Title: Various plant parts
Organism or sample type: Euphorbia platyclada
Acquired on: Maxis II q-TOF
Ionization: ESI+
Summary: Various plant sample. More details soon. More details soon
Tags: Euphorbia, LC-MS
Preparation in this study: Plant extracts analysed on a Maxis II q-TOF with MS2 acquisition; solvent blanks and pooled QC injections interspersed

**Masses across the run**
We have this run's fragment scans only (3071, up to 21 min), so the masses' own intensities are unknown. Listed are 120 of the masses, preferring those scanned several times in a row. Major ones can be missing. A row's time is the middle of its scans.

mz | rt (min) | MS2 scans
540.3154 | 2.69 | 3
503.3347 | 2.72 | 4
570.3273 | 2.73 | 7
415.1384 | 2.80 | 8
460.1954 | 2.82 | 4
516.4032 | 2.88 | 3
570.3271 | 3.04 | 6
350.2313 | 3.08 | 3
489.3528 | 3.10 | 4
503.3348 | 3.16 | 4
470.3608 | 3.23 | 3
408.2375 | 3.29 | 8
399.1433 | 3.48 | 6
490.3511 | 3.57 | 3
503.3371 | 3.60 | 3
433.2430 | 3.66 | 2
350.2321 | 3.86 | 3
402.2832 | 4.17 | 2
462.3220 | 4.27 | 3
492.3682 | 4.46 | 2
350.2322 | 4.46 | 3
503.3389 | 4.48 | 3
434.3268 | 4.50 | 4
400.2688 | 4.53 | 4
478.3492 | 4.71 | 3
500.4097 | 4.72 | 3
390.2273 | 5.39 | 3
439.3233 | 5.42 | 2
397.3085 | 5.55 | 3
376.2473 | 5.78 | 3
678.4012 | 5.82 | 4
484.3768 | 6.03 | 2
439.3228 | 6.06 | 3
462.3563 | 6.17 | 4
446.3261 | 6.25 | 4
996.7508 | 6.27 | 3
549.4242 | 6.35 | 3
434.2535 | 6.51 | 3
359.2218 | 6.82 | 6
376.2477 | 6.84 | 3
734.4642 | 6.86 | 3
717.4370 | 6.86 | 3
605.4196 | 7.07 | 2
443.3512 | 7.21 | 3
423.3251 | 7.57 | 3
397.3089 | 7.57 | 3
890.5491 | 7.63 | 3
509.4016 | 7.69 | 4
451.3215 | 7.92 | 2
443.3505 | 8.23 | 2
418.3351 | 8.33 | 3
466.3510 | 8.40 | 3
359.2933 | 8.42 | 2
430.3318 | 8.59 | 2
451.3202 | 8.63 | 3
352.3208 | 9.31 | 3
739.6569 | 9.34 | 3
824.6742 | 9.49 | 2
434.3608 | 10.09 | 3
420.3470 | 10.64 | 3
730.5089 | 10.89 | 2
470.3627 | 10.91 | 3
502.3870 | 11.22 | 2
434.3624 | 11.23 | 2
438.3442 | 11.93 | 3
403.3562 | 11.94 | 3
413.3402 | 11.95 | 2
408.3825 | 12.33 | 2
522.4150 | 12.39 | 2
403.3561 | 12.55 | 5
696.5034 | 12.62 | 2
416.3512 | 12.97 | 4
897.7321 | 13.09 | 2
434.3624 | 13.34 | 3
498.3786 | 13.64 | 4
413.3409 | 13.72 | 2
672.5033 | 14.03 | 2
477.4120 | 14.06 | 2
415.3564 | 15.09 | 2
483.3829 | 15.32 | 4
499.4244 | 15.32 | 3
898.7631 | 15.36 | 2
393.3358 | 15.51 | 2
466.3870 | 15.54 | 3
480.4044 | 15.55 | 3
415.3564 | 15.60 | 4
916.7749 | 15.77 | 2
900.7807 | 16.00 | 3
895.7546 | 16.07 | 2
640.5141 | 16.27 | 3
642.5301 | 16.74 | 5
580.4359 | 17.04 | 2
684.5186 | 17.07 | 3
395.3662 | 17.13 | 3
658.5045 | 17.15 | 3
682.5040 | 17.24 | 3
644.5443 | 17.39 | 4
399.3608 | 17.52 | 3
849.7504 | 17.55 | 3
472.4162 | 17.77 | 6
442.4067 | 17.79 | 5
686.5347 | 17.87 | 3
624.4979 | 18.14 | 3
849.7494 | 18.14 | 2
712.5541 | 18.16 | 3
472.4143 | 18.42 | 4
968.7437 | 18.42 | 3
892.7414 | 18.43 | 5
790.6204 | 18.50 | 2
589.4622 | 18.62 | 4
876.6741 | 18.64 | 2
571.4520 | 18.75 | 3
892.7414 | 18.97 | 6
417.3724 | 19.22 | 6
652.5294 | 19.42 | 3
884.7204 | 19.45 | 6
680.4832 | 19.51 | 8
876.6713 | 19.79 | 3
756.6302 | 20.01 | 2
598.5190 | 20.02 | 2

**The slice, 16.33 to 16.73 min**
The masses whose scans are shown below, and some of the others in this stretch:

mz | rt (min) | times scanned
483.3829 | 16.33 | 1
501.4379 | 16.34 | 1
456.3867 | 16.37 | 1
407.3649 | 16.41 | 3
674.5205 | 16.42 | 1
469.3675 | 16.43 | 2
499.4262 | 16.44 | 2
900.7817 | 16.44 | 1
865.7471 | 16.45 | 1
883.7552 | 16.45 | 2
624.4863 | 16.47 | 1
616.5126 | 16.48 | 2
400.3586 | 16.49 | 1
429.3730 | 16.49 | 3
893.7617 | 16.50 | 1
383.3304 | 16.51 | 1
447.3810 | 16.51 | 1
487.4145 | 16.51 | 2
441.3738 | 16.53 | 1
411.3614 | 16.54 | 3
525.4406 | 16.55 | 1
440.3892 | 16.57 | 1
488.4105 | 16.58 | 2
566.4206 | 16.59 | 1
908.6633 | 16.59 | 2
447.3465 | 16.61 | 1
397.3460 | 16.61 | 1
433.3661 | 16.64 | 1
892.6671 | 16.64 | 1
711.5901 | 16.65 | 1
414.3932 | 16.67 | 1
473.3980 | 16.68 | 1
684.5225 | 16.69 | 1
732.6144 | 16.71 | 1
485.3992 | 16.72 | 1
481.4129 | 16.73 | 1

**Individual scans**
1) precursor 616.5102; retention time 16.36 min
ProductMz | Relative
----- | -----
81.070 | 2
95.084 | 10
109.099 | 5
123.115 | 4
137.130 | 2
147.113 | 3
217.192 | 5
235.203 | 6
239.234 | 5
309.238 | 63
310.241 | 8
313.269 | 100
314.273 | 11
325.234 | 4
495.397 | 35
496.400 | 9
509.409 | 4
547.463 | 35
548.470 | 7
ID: Tentative composition C35H70NO7+. This scan alone may not settle the call. Some main peaks are unassigned, so the spectrum may be mixed.

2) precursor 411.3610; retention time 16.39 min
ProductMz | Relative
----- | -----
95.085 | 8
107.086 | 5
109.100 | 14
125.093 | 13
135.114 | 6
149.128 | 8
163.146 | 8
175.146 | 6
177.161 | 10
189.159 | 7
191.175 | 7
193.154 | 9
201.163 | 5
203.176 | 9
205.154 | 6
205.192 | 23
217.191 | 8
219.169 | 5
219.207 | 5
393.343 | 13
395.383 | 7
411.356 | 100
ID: The ion is C29H47O+. This scan alone may not settle the call.

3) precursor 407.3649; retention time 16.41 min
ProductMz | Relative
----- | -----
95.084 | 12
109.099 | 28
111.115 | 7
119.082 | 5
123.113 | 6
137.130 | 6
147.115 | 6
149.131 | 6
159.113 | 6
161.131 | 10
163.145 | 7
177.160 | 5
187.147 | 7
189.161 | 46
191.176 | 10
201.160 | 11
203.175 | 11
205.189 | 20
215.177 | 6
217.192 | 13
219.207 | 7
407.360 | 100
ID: Low-mass fragments fit 111.115 C8H15+. Formula candidates: C25H47N2O2+ 0.33. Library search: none.

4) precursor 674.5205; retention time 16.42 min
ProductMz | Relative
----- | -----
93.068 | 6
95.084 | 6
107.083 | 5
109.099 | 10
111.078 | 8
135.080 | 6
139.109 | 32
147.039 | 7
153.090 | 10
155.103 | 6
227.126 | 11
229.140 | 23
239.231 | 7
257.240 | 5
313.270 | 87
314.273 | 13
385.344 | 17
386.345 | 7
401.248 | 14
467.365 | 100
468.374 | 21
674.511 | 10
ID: The ion is C37H72NO9+. This scan alone may not settle the call. Some main peaks are unassigned, so the spectrum may be mixed.

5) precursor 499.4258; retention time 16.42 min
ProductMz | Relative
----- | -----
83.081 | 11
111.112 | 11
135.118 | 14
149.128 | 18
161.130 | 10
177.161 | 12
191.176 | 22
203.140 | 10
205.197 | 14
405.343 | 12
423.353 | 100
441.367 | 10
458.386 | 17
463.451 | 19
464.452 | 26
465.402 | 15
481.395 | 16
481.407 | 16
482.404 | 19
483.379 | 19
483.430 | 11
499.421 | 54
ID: Tentative composition C32H55N2O2+. This ion alone may not settle the call. (p = 0.82).
Annotated peaks:
- 499.421 C32H55N2O2+ (precursor)
- 441.367 C30H49O2+ (C2H6N2 lost)
- 405.343 C25H45N2O2+ (C7H10 lost)
- 203.140 C14H19O+
- 135.118 C10H15+

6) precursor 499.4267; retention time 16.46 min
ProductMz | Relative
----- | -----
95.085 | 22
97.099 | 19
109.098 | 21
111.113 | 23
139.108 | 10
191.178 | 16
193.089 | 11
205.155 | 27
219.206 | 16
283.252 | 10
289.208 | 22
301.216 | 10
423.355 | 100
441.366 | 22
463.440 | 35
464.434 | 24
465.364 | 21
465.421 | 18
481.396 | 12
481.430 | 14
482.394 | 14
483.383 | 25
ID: Tentative composition C32H55N2O2+. This ion alone may not settle the call.

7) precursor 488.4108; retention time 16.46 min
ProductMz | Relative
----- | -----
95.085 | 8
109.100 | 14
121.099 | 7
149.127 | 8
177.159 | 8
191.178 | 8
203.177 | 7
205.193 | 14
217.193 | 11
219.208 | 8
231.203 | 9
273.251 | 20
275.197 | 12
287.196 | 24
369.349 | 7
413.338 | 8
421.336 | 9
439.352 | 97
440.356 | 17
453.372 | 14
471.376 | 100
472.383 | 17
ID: Ion C31H54NO3+, likely [M+NH4]+ of C31H50O3; structure open.

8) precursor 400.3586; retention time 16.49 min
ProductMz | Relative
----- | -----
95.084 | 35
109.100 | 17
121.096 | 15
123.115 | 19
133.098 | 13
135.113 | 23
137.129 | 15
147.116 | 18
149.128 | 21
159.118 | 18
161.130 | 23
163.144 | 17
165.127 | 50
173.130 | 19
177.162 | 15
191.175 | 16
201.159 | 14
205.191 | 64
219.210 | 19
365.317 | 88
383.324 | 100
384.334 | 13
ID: Tentative composition C27H46NO+.

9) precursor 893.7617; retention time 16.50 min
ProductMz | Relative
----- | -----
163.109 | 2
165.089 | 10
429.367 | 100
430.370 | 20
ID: The ion is C58H101O6+. (p = 0.97).
Annotated peaks:
- 429.367 C29H49O2+

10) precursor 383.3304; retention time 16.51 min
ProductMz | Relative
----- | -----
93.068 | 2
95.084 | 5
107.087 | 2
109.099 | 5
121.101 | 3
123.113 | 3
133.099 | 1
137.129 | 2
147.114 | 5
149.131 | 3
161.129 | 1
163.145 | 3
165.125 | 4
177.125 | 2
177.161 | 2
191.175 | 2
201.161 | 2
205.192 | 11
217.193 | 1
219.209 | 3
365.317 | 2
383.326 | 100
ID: Ion C27H43O+, likely [M+H]+ of C27H42O; structure open. (p = 0.79).
Candidates for C27H42O [M+H]+, with the chance of each:
- CC1(C)CCC2(C)CCC3(C)C(=CCC4C5(C)CCC(=O)C5CCC43C)C2C1 (10%)
- not listed (90%)
Annotated peaks:
- 383.326 C27H43O+ (precursor)
- 365.317 C27H41+ (H2O lost)
- 219.209 C16H27+ (C11H16O lost)
- 201.161 C15H21+ (C12H22O lost)
- 177.125 C12H17O+
- 165.125 C11H17O+
- 109.099 C8H13+
- 107.087 C8H11+
- 95.084 C7H11+
- 93.068 C7H9+

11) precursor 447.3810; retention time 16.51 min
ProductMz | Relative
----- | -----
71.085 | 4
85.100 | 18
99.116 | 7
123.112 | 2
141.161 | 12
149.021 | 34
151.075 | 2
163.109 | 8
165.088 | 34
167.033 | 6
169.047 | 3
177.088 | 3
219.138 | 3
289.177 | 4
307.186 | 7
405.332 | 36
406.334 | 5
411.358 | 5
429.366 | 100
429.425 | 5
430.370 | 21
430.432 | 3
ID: The ion is C29H51O3+. This scan alone may not settle the call.

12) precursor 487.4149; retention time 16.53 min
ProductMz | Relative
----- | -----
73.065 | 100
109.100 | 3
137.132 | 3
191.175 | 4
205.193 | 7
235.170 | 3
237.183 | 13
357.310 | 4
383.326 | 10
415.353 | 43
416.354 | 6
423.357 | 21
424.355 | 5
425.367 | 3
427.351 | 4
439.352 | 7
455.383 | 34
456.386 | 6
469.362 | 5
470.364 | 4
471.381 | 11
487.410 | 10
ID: Formula candidates: C27H55N2O5+ 0.55. Top candidate: [M+H]+ of C27H54N2O5. Assuming C27H55N2O5+: fragment formulas: 471.381 C26H51N2O5+, 455.383 C26H51N2O4+, 439.352 C25H47N2O4+, 427.351 C24H47N2O4+, 423.357 C25H47N2O3+, 415.353 C23H47N2O4+, 383.326 C22H43N2O3+, 73.065 C4H9O+. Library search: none.

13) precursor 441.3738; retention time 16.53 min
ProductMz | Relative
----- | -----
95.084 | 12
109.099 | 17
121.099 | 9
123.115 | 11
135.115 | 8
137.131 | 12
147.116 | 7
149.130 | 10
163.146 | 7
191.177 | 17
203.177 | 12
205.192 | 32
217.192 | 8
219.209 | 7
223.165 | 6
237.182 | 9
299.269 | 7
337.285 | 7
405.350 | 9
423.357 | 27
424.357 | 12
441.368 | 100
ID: The ion is C30H49O2+. (p = 1.00).
Annotated peaks:
- 441.368 C30H49O2+ (precursor)
- 423.357 C30H47O+ (H2O lost)
- 405.350 C30H45+ (2 H2O lost)
- 337.285 C25H37+ (C5H12O2 lost)
- 237.182 C15H25O2+
- 219.209 C16H27+
- 147.116 C11H15+
- 123.115 C9H15+
- 109.099 C8H13+
- 95.084 C7H11+

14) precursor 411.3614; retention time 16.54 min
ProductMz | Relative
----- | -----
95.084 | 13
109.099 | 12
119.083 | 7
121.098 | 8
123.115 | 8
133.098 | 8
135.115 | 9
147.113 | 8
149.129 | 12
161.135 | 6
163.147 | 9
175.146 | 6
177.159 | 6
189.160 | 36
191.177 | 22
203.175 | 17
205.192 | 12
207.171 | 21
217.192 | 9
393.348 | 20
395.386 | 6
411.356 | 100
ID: Ion C29H47O+, likely [M+H]+ of C29H46O; structure open.

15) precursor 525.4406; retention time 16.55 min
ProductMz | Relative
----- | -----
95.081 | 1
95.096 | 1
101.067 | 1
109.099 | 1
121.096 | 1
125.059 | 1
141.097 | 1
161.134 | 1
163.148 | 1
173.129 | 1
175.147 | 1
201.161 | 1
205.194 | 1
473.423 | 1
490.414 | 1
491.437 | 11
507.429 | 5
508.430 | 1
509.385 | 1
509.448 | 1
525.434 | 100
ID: Formula only (level 4): C34H56N2O2, [M+H]+.
Annotated peaks:
- 507.429 C34H55N2O+ (H2O lost)
- 175.147 C13H19+
- 173.129 C8H17N2O2+
- 163.148 C12H19+
- 125.059 C7H9O2+
- 109.099 C8H13+

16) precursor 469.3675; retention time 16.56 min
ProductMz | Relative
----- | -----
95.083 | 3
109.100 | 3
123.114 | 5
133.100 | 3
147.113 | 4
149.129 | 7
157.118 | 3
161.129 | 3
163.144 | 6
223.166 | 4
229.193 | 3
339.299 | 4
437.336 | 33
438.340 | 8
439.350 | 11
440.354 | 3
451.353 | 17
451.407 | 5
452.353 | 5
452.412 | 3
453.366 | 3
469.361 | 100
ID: Tentative composition C31H49O3+. (p = 0.68).
Annotated peaks:
- 469.361 C31H49O3+ (precursor)
- 451.353 C31H47O2+ (H2O lost)
- 437.336 C30H45O2+ (CH4O lost)
- 229.193 C17H25+
- 223.166 C14H23O2+
- 109.100 C8H13+
- 95.083 C7H11+

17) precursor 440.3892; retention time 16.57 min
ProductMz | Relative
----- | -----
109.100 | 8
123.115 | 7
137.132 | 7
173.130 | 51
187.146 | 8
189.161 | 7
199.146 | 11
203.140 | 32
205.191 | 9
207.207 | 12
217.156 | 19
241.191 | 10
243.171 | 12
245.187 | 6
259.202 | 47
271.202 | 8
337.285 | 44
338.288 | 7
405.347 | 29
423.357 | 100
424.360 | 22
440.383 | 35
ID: Tentative composition C30H50NO+. (p = 0.50).
Annotated peaks:
- 440.383 C30H50NO+ (precursor)
- 423.357 C30H47O+ (NH3 lost)
- 405.347 C30H45+ (H2O + NH3 lost)
- 337.285 C25H37+ (C5H13NO lost)
- 271.202 C19H27O+ (C11H23N lost)
- 245.187 C17H25O+ (C13H25N lost)
- 217.156 C15H21O+
- 199.146 C15H19+
- 187.146 C14H19+
- 173.130 C13H17+
- 109.100 C8H13+

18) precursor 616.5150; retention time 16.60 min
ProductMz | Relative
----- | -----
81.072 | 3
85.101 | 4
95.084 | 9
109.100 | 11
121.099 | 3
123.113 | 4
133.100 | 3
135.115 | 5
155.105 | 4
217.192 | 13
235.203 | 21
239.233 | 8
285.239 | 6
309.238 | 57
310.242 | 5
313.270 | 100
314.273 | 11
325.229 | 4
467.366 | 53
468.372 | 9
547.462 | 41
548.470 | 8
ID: Tentative composition C35H70NO7+.
Annotated peaks:
- 548.470 C34H62NO4+
- 547.462 C31H63O7+ (C4H7N lost)
- 313.270 C19H37O3+
- 285.239 C17H33O3+
- 235.203 C16H27O+
- 155.105 C9H15O2+
- 109.100 C8H13+
- 95.084 C7H11+

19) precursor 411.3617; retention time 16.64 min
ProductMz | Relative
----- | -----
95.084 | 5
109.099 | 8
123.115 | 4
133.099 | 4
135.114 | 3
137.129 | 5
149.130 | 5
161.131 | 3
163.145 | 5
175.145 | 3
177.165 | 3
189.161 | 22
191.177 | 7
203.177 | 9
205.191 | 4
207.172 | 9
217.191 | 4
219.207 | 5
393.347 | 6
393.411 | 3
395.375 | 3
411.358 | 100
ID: Ion C29H47O+, likely [M+H]+ of C29H46O; structure open. (p = 0.83). Class: Prenol lipids.
Annotated peaks:
- 411.358 C29H47O+ (precursor)
- 393.347 C29H45+ (H2O lost)
- 207.172 C14H23O+
- 123.115 C9H15+
- 109.099 C8H13+
- 95.084 C7H11+

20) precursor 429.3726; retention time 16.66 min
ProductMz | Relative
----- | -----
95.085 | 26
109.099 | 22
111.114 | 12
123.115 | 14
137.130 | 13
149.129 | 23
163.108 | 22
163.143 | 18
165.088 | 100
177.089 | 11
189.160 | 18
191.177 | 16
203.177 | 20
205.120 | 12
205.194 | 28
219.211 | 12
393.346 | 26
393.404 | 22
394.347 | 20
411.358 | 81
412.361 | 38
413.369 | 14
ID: Losses from the precursor: H2O to 411.358. Formula candidates: C24H49N2O4+ 0.17. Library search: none.

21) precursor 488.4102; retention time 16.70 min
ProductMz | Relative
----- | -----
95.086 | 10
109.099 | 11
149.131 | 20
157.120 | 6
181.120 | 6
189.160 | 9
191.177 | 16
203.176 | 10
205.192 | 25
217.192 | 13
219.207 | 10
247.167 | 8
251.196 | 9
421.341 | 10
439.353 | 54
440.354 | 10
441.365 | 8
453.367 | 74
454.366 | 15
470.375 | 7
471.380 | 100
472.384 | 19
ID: Ion C31H54NO3+, likely [M+NH4]+ of C31H50O3; structure open. (p = 0.88).
Annotated peaks:
- 471.380 C31H51O3+ (NH3 lost)
- 454.366 C30H48NO2+
- 453.367 C31H49O2+ (H2O + NH3 lost)
- 439.353 C30H47O2+
- 421.341 C30H45O+
- 247.167 C16H23O2+
- 157.120 C9H17O2+
- 95.086 C7H11+

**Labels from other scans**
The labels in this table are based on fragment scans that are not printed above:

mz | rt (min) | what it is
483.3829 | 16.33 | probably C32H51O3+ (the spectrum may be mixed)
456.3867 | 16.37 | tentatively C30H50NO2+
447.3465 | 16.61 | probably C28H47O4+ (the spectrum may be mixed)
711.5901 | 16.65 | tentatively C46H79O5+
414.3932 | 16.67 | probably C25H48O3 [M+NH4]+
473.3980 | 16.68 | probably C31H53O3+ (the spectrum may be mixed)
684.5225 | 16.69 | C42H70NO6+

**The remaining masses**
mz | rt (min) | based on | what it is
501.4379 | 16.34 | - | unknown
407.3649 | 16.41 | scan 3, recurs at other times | unknown (perhaps background, or a peak's tail)
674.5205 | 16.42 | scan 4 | probably C37H72NO9+ (the spectrum may be mixed)
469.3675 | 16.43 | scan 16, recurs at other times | tentatively C31H49O3+ (perhaps background, or a peak's tail)
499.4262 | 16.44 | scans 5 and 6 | tentatively C32H55N2O2+
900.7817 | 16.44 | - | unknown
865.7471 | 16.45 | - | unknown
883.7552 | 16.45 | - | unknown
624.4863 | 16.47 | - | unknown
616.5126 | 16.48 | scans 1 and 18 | tentatively C35H70NO7+ (the spectrum may be mixed)
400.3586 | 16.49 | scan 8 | tentatively C27H46NO+
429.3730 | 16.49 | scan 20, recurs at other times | unknown (perhaps background, or a peak's tail)
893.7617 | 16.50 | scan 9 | C58H101O6+
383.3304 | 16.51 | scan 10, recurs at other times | probably C27H42O [M+H]+ (perhaps background, or a peak's tail)
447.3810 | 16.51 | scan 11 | probably C29H51O3+
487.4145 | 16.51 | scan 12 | unknown
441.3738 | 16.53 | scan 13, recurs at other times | C30H49O2+ (perhaps background, or a peak's tail)
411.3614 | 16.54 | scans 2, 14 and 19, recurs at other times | probably C29H46O [M+H]+ (perhaps background, or a peak's tail)
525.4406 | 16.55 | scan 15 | probably C34H56N2O2 [M+H]+
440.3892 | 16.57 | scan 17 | tentatively C30H50NO+
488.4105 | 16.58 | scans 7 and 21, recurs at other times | probably C31H50O3 [M+NH4]+ (perhaps background, or a peak's tail)
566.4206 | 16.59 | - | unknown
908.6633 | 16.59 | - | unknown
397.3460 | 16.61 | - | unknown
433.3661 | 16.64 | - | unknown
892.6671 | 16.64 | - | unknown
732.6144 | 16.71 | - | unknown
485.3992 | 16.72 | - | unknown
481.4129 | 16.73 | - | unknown